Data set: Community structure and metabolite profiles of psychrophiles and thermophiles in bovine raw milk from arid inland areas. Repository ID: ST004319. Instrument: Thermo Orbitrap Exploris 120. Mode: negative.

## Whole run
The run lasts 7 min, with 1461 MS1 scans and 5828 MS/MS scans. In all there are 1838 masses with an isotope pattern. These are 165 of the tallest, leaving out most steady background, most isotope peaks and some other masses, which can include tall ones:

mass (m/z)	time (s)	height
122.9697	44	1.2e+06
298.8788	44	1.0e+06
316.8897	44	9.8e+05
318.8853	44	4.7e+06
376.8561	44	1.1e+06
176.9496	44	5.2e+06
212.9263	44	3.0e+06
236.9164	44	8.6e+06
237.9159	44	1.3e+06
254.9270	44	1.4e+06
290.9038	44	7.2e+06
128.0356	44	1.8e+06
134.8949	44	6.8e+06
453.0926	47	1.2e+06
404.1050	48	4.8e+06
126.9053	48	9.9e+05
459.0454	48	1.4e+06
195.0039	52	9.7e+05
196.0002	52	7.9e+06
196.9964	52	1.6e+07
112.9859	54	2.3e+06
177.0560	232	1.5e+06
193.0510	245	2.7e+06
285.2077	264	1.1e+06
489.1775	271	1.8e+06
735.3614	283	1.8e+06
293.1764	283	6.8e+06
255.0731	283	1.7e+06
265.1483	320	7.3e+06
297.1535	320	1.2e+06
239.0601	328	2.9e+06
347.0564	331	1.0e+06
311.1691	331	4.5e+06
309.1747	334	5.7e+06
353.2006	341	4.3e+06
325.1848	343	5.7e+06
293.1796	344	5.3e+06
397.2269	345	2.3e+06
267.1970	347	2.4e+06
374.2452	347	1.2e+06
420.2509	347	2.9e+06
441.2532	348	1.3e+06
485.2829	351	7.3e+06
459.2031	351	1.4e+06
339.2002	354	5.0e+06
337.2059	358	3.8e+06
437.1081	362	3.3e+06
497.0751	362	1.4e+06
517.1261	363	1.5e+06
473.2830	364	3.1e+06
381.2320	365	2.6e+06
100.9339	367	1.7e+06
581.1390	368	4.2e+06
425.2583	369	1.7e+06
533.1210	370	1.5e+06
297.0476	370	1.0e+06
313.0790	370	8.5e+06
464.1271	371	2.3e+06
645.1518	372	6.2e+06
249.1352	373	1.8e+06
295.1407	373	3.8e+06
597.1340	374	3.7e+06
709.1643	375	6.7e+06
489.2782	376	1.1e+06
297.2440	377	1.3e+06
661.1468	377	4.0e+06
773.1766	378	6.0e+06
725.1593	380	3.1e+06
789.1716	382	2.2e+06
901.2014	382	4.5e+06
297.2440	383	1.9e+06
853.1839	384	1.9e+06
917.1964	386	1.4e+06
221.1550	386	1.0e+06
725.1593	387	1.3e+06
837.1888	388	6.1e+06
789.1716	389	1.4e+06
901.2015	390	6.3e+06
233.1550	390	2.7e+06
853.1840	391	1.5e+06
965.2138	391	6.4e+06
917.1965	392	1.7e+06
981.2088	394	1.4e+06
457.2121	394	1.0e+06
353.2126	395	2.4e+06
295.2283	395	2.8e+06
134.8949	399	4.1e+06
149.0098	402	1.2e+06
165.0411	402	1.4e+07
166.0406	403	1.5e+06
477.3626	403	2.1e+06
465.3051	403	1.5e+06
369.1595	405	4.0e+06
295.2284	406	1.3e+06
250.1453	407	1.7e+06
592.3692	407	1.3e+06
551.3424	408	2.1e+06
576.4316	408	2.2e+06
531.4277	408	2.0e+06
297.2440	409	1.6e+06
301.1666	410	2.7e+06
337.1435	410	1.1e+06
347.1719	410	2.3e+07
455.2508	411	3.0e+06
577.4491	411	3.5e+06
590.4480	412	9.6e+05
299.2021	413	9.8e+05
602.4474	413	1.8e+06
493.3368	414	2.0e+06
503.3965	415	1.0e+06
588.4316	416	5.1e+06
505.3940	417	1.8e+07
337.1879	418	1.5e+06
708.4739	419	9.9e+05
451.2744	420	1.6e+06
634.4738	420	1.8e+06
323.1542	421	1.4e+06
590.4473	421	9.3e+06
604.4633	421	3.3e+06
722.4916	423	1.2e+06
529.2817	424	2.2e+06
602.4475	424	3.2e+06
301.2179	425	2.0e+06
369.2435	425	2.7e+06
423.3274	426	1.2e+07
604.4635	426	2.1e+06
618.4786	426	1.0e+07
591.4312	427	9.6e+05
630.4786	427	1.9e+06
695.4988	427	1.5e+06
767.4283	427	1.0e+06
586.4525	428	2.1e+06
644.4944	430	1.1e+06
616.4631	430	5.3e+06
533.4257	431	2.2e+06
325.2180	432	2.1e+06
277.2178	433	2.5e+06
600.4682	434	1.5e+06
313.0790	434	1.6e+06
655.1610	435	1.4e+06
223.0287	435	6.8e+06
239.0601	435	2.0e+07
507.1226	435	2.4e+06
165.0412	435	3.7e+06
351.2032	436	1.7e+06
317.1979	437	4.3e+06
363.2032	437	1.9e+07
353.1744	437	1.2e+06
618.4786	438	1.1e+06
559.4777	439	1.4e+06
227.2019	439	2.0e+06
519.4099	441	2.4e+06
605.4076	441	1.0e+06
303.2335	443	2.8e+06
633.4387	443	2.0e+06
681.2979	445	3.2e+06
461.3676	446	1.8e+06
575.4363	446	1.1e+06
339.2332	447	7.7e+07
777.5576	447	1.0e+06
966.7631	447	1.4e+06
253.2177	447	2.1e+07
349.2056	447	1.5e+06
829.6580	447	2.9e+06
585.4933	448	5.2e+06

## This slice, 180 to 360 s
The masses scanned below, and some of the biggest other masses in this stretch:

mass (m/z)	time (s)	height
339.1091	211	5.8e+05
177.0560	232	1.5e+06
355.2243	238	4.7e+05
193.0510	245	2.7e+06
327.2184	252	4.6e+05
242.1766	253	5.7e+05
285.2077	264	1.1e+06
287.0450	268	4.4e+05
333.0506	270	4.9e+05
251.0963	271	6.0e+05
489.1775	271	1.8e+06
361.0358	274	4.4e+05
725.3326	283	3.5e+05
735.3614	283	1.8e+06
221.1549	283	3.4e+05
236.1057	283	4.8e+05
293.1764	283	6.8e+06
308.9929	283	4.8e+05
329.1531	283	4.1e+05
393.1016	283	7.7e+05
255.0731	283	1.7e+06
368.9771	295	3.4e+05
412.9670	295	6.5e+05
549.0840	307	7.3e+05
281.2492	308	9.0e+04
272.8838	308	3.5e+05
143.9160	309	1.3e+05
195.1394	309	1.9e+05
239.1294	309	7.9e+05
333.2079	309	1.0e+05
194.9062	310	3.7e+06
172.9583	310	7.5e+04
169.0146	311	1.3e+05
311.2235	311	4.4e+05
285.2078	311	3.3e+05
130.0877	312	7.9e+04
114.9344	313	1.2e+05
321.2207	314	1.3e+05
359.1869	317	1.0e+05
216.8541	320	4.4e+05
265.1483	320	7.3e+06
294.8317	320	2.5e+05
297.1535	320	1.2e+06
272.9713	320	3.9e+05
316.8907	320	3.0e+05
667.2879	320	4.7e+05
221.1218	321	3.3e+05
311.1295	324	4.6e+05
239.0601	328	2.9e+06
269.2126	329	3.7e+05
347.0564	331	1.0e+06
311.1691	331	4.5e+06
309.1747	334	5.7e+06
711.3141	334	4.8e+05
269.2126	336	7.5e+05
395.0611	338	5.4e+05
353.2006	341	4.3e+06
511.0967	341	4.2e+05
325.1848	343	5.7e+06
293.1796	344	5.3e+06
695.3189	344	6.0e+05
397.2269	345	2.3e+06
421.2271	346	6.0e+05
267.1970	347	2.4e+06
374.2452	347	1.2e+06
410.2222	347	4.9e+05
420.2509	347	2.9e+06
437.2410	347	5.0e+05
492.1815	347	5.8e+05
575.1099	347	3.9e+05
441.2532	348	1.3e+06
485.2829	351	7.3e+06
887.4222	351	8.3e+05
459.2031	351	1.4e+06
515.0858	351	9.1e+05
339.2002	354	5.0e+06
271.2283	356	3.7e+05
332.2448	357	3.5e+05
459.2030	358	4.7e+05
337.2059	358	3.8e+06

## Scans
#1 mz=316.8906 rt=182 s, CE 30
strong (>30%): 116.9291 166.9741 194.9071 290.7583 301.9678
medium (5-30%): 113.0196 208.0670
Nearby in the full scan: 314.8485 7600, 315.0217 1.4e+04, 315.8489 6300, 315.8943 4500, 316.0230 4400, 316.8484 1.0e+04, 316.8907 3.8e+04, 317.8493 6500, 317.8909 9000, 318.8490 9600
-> Likely inorganic or metal-containing ion. Estimated probability 0.65.

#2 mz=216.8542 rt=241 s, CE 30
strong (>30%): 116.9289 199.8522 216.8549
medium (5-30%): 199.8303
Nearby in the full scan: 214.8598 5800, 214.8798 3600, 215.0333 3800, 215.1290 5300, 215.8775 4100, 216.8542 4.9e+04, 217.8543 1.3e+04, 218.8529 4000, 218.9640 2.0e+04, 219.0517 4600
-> Likely inorganic or metal-containing ion. Estimated probability 0.80.

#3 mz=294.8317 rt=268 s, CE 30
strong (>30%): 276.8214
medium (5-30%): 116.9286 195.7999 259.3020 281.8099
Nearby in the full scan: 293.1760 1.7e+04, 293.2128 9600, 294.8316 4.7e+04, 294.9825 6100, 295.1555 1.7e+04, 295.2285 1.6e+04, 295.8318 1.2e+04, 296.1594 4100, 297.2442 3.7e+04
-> Likely inorganic or metal-containing ion. Estimated probability 0.65.

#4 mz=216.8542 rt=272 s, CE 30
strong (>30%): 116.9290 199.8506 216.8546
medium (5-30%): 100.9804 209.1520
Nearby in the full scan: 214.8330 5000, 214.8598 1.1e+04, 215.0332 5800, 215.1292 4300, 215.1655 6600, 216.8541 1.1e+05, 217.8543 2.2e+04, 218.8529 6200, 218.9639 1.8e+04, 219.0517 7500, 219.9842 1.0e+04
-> Likely inorganic or metal-containing ion. Estimated probability 0.65.

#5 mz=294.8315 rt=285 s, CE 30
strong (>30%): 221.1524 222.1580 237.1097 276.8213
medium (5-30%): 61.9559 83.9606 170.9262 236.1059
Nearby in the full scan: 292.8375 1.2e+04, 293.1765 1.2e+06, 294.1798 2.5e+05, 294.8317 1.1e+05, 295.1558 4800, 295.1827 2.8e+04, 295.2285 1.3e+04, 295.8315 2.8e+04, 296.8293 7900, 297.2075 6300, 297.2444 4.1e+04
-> Likely inorganic or metal-containing ion. A better scan would help confirm this. Estimated probability 0.78. The spectrum may be mixed.

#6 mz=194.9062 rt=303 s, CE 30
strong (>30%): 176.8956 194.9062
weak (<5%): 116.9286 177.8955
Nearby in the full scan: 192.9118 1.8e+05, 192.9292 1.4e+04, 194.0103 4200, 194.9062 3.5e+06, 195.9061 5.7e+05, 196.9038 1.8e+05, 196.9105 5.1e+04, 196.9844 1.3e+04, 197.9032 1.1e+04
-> Likely inorganic or metal-containing ion. Estimated probability 0.80.

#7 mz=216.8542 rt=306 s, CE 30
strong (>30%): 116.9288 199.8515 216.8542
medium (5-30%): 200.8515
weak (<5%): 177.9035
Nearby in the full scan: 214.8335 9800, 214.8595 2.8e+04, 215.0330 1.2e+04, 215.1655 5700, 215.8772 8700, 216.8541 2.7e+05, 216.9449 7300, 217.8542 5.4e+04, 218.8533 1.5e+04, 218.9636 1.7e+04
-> Likely inorganic or metal-containing ion. Estimated probability 0.80.

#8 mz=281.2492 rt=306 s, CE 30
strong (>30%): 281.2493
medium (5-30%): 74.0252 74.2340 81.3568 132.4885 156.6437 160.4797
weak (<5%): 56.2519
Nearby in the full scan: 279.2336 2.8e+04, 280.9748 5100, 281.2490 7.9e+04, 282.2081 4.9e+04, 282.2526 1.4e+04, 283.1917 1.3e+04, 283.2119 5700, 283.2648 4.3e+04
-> The ion is C18H33O2-. A better scan would help confirm this.

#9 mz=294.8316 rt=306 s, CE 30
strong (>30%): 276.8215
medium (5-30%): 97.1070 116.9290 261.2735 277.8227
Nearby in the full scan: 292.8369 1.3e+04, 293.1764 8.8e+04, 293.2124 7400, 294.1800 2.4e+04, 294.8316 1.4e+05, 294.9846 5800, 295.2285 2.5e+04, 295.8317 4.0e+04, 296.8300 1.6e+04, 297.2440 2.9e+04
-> Likely inorganic or metal-containing ion. Estimated probability 0.80.

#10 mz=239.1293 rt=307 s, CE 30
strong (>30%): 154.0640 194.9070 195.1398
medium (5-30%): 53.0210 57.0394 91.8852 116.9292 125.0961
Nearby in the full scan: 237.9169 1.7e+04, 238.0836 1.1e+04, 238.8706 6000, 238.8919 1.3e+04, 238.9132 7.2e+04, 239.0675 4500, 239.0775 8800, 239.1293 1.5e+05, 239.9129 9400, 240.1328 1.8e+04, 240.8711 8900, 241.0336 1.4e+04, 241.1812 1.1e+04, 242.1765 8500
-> Best ion formula, uncertain: C13H19O4-. Estimated probability 0.78.
Peak assignments:
- 195.1398: C12H19O2- (loss of CO2)
- 154.0640: C8H10O3-•
Chance of each structure for C13H20O4 [M-H]-:
- spiro[5.5]undecane-3,3-dicarboxylic acid, O=C(O)C1(C(=O)O)CCC2(CCCCC2)CC1: 0.13
- CC(C)CC(=O)C1=C(O)C(CC(C)C)OC1=O: 0.06
- 2,2-dicyclopentylpropanedioic acid, O=C(O)C(C(=O)O)(C1CCCC1)C1CCCC1: 0.05
- something else: 0.76

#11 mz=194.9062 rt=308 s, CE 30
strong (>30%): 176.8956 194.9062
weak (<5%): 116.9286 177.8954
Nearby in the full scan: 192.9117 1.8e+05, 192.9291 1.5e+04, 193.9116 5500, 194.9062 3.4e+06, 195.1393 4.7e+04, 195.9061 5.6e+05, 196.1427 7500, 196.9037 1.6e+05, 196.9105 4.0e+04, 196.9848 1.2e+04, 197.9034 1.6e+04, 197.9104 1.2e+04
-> Likely inorganic or metal-containing ion. Estimated probability 0.80.

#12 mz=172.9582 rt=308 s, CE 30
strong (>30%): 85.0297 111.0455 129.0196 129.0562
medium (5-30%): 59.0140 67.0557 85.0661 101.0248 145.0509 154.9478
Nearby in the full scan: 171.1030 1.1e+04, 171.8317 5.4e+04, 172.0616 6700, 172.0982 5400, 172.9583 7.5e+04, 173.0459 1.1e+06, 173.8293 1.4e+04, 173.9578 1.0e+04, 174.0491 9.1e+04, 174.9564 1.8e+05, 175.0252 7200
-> No confident formula. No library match. The spectrum may be mixed.

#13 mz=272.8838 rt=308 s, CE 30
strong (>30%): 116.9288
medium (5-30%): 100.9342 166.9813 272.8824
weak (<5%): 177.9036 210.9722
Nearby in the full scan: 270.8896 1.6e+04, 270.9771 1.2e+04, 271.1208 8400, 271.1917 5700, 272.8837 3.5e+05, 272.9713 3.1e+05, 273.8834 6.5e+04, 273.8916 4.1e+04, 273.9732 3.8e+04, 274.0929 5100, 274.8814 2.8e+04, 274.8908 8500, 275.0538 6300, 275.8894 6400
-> Likely inorganic or metal-containing ion. Estimated probability 0.80.

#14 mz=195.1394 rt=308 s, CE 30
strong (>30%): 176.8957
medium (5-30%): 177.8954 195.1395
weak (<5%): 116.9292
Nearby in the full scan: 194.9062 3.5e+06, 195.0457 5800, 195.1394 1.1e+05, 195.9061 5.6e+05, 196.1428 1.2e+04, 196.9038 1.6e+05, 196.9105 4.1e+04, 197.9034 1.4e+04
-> The ion is C12H19O2-. Possibly formed in the source. The spectrum may be mixed.

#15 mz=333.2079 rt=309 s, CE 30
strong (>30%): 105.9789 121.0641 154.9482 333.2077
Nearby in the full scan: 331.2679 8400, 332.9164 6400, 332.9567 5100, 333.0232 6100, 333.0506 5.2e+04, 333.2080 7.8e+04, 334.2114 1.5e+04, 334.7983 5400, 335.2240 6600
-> The ion is C20H29O4-. Much of the strong signal is not assigned to this ion.

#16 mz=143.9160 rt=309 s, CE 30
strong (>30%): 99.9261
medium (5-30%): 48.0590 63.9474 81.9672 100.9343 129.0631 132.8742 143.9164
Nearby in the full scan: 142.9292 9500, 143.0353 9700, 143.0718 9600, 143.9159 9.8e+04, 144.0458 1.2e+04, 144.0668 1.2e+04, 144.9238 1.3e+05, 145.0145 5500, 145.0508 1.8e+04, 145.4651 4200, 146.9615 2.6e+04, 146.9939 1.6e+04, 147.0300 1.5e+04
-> Likely inorganic or metal-containing ion. Estimated probability 0.65.

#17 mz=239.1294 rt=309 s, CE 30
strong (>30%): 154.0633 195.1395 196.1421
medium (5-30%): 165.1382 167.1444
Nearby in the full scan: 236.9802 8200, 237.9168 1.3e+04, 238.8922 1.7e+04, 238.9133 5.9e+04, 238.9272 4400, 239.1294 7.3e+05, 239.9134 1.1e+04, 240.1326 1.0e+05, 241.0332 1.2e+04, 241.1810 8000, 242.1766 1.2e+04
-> C13H19O4-; most likely C13H20O4 as [M-H]-. No structure assigned. Estimated probability 0.79.
Peak assignments:
- 195.1395: C12H19O2- (loss of CO2)
- 167.1444: C11H19O- (loss of C2O3)
- 154.0633: C8H10O3-•
Chance of each structure for C13H20O4 [M-H]-:
- Deoxysporothric acid, C=C(C(=O)O)C1CC(CCCCCC)OC1=O: 0.09
- 2-oxo-8-propan-2-yl-1-oxaspiro[4.5]decane-3-carboxylic acid, CC(C)C1CCC2(CC1)CC(C(=O)O)C(=O)O2: 0.05
- something else: 0.86

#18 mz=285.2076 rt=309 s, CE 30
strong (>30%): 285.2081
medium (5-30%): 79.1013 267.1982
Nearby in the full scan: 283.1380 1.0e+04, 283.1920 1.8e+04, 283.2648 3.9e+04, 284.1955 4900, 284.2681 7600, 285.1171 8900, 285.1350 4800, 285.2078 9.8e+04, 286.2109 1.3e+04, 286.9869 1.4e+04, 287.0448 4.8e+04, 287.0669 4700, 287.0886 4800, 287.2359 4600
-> C16H29O4-; most likely C16H30O4 as [M-H]-. No structure assigned. A better scan would help confirm this. Estimated probability 0.85.
Peak assignments:
- 285.2081: C16H29O4- precursor
- 267.1982: C16H27O3- (loss of H2O)

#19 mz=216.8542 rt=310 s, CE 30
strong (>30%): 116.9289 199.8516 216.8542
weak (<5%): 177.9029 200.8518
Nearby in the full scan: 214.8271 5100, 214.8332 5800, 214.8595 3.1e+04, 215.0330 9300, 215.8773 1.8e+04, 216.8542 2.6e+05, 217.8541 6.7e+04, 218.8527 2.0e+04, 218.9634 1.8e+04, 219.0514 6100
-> Likely inorganic or metal-containing ion. Estimated probability 0.80.

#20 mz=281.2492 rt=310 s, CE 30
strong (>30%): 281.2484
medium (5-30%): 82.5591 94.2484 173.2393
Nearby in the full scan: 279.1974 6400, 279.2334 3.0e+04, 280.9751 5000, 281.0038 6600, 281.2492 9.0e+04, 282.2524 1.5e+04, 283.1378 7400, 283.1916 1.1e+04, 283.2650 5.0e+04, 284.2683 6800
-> The ion is C18H33O2-. A better scan would help confirm this.

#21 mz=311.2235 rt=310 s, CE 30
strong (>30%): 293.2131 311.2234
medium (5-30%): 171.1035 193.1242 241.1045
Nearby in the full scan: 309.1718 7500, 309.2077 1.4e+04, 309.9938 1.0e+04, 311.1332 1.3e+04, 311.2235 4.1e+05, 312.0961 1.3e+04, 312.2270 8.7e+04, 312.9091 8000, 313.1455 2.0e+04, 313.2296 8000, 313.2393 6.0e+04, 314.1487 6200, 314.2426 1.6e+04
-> C18H31O4-; most likely C18H32O4 as [M-H]-. No structure assigned. Estimated probability 0.99. Class: Fatty Acyls.
Peak assignments:
- 311.2234: C18H31O4- precursor
- 293.2131: C18H29O3- (loss of H2O)
- 193.1242: C12H17O2-
- 171.1035: C9H15O3-

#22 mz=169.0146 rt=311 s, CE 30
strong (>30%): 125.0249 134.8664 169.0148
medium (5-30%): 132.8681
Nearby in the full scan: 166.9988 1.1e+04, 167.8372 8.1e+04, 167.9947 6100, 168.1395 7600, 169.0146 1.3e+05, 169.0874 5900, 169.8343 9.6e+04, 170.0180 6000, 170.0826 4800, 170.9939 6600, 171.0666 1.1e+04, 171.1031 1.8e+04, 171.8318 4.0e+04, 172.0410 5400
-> Tentatively Gallic acid, O=C(O)c1cc(O)c(O)c(O)c1 (C7H6O5, [M-H]-). Estimated probability 0.52.
Peak assignments:
- 169.0148: C7H5O5- precursor
- 125.0249: C6H5O3- (loss of CO2)
Chance of each structure for C7H6O5 [M-H]-:
- Gallic acid, O=C(O)c1cc(O)c(O)c(O)c1: 0.52
- Phloroglucinol carboxylic acid, O=C(O)c1c(O)cc(O)cc1O: 0.08
- something else: 0.40

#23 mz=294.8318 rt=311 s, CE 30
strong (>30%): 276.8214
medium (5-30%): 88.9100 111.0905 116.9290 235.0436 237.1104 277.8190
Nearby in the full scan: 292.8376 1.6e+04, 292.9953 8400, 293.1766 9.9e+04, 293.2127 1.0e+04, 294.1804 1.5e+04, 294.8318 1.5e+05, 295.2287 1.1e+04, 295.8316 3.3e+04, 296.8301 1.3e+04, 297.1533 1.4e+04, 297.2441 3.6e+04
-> Likely inorganic or metal-containing ion. Estimated probability 0.80.

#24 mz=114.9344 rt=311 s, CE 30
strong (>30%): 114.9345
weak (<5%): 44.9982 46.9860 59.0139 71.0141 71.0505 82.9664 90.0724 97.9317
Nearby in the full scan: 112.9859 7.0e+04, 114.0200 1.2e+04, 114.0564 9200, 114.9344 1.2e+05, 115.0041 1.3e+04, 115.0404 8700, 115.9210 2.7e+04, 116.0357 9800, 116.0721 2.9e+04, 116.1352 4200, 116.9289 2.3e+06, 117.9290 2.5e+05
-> No confident formula. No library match.

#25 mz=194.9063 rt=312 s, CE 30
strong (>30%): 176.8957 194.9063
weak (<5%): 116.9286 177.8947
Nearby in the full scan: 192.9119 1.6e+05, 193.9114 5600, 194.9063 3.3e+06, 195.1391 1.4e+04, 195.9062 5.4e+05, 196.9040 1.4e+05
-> Likely inorganic or metal-containing ion. Estimated probability 0.80.

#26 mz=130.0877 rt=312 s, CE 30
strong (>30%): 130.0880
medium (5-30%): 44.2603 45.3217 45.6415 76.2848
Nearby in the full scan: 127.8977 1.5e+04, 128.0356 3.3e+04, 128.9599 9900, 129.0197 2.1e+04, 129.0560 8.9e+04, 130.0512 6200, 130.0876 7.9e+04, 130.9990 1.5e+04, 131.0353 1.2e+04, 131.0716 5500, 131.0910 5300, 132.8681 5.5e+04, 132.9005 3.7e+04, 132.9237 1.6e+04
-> The ion is C6H12NO2-. A better scan would help confirm this.

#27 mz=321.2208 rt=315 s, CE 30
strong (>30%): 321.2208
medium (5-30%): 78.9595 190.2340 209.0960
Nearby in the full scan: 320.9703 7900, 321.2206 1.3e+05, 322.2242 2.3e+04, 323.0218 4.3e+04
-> [M-H]- of C16H35O4P; a weak lead is Bis(2-ethylhexyl) phosphate, CCCCC(CC)COP(=O)(O)OCC(CC)CCCC or something close to it. Estimated probability 0.64. Class: Organic phosphoric acids and derivatives.
Peak assignments:
- 321.2208: C16H34O4P- precursor
- 209.0960: C8H18O4P-
- 78.9595: O3P-
Chance of each structure for C16H35O4P [M-H]-:
- Bis(2-ethylhexyl) phosphate, CCCCC(CC)COP(=O)(O)OCC(CC)CCCC: 0.43
- dioctyl hydrogen phosphate, CCCCCCCCOP(=O)(O)OCCCCCCCC: 0.11
- hexadecyl dihydrogen phosphate, CCCCCCCCCCCCCCCCOP(=O)(O)O: 0.10
- bis(5-methylheptyl) hydrogen phosphate, CCC(C)CCCCOP(=O)(O)OCCCCC(C)CC: 0.04
- 2-ethylhexyl octan-2-yl hydrogen phosphate, CCCCCCC(C)OP(=O)(O)OCC(CC)CCCC: 0.03
- something else: 0.29

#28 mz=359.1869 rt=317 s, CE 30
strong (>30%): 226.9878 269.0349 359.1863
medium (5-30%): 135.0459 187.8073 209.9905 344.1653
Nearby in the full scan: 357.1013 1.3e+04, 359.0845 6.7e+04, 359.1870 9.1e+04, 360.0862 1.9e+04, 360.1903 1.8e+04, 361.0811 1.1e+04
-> Best ion formula, uncertain: C21H27O5-. Much of the strong signal is not assigned to this ion.

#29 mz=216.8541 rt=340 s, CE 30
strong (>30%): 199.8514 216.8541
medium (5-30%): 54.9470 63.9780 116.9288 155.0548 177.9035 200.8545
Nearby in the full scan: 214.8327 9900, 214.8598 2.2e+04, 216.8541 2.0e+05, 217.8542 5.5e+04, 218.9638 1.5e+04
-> Likely inorganic or metal-containing ion. Estimated probability 0.80.

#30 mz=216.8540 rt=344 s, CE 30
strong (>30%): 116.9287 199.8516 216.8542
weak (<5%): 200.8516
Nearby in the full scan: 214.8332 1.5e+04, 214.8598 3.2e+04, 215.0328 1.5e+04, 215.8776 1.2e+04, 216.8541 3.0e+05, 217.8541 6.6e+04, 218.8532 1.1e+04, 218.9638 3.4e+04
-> Likely inorganic or metal-containing ion. Estimated probability 0.80.

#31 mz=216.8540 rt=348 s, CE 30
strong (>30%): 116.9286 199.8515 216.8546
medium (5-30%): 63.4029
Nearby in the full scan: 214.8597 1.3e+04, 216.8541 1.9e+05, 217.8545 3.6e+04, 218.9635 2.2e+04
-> Likely inorganic or metal-containing ion. Estimated probability 0.80.

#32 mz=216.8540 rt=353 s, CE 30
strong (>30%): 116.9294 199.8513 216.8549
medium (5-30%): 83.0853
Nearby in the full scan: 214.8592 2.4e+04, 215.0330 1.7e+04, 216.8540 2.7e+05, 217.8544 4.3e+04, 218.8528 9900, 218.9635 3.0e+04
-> Likely inorganic or metal-containing ion. A better scan would help confirm this. Estimated probability 0.78.

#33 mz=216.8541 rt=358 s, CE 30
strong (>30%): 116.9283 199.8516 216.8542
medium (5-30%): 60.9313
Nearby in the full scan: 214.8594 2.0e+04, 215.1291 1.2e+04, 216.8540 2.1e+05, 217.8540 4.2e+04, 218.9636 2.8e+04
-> Likely inorganic or metal-containing ion. A better scan would help confirm this. Estimated probability 0.78.

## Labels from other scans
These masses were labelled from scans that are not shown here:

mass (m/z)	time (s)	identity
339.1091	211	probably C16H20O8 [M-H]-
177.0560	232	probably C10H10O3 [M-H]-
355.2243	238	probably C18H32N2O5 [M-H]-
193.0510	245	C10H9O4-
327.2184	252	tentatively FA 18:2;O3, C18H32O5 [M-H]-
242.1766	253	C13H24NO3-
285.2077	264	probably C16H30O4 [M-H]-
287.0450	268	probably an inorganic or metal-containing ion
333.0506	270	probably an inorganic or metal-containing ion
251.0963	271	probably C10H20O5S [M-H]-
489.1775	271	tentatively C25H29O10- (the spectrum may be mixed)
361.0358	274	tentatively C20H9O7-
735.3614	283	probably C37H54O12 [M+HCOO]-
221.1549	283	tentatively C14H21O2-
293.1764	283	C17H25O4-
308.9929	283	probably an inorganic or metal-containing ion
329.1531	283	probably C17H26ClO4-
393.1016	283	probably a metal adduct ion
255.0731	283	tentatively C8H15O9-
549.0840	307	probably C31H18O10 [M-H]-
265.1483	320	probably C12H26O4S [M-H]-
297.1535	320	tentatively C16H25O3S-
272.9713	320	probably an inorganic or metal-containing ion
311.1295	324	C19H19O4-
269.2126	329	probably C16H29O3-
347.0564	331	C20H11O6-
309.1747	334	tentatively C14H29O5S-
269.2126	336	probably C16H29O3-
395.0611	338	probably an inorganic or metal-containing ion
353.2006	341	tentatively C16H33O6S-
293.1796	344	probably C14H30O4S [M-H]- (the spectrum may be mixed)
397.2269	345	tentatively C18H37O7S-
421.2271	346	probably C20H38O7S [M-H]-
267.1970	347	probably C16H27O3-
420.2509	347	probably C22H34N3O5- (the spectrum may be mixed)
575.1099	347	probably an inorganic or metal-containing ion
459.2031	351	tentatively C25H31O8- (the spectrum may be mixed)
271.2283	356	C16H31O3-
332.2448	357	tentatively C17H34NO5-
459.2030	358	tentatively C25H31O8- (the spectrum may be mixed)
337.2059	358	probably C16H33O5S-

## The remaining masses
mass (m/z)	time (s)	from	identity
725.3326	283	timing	probably [M+Cl]- of the molecule that gives 735.3614 (C37H54O12)
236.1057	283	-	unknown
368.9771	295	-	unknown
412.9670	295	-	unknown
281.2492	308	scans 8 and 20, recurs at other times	probably C18H33O2- (perhaps background, or a peak's tail)
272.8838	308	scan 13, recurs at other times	probably an inorganic or metal-containing ion (perhaps background, or a peak's tail)
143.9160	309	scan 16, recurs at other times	probably an inorganic or metal-containing ion (perhaps background, or a peak's tail)
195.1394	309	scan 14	probably C12H19O2- (the spectrum may be mixed)
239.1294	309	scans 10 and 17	probably C13H20O4 [M-H]-
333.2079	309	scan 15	probably C20H29O4- (the spectrum may be mixed)
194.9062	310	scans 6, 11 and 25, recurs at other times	probably an inorganic or metal-containing ion (perhaps background, or a peak's tail)
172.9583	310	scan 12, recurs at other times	unknown (perhaps background, or a peak's tail)
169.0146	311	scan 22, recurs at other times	tentatively Gallic acid, C7H6O5 [M-H]- (perhaps background, or a peak's tail)
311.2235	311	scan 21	probably C18H32O4 [M-H]-
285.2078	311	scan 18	probably C16H30O4 [M-H]-
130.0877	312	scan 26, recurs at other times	probably C6H12NO2- (perhaps background, or a peak's tail)
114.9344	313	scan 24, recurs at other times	unknown (perhaps background, or a peak's tail)
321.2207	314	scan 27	tentatively Bis(2-ethylhexyl) phosphate or an isomer, C16H35O4P [M-H]-, usually a lab contaminant
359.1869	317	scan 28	tentatively C21H27O5- (the spectrum may be mixed)
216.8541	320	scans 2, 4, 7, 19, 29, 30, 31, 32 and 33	probably an inorganic or metal-containing ion
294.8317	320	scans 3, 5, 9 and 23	probably an inorganic or metal-containing ion
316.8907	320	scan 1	probably an inorganic or metal-containing ion
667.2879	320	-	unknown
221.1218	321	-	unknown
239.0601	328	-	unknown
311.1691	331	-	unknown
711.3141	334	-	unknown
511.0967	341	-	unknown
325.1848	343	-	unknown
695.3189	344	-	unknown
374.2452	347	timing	probably [M-H]- of the molecule that gives 420.2509 (C21H33N3O3)
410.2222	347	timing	probably [M+Cl]- of the molecule that gives 420.2509 (C21H33N3O3)
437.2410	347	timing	probably [M+NO3]- of the molecule that gives 420.2509 (C21H33N3O3)
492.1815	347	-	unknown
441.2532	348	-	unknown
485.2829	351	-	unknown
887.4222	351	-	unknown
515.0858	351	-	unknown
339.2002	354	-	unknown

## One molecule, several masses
- At 283 s, 2 masses probably come from one molecule, C37H54O12: 735.3614 [M+HCOO]- and 725.3326 [M+Cl]-.
- At 347 s, 4 masses probably come from one molecule, C21H33N3O3: 420.2509 [M+HCOO]-, 374.2452 [M-H]-, 410.2222 [M+Cl]- and 437.2410 [M+NO3]-.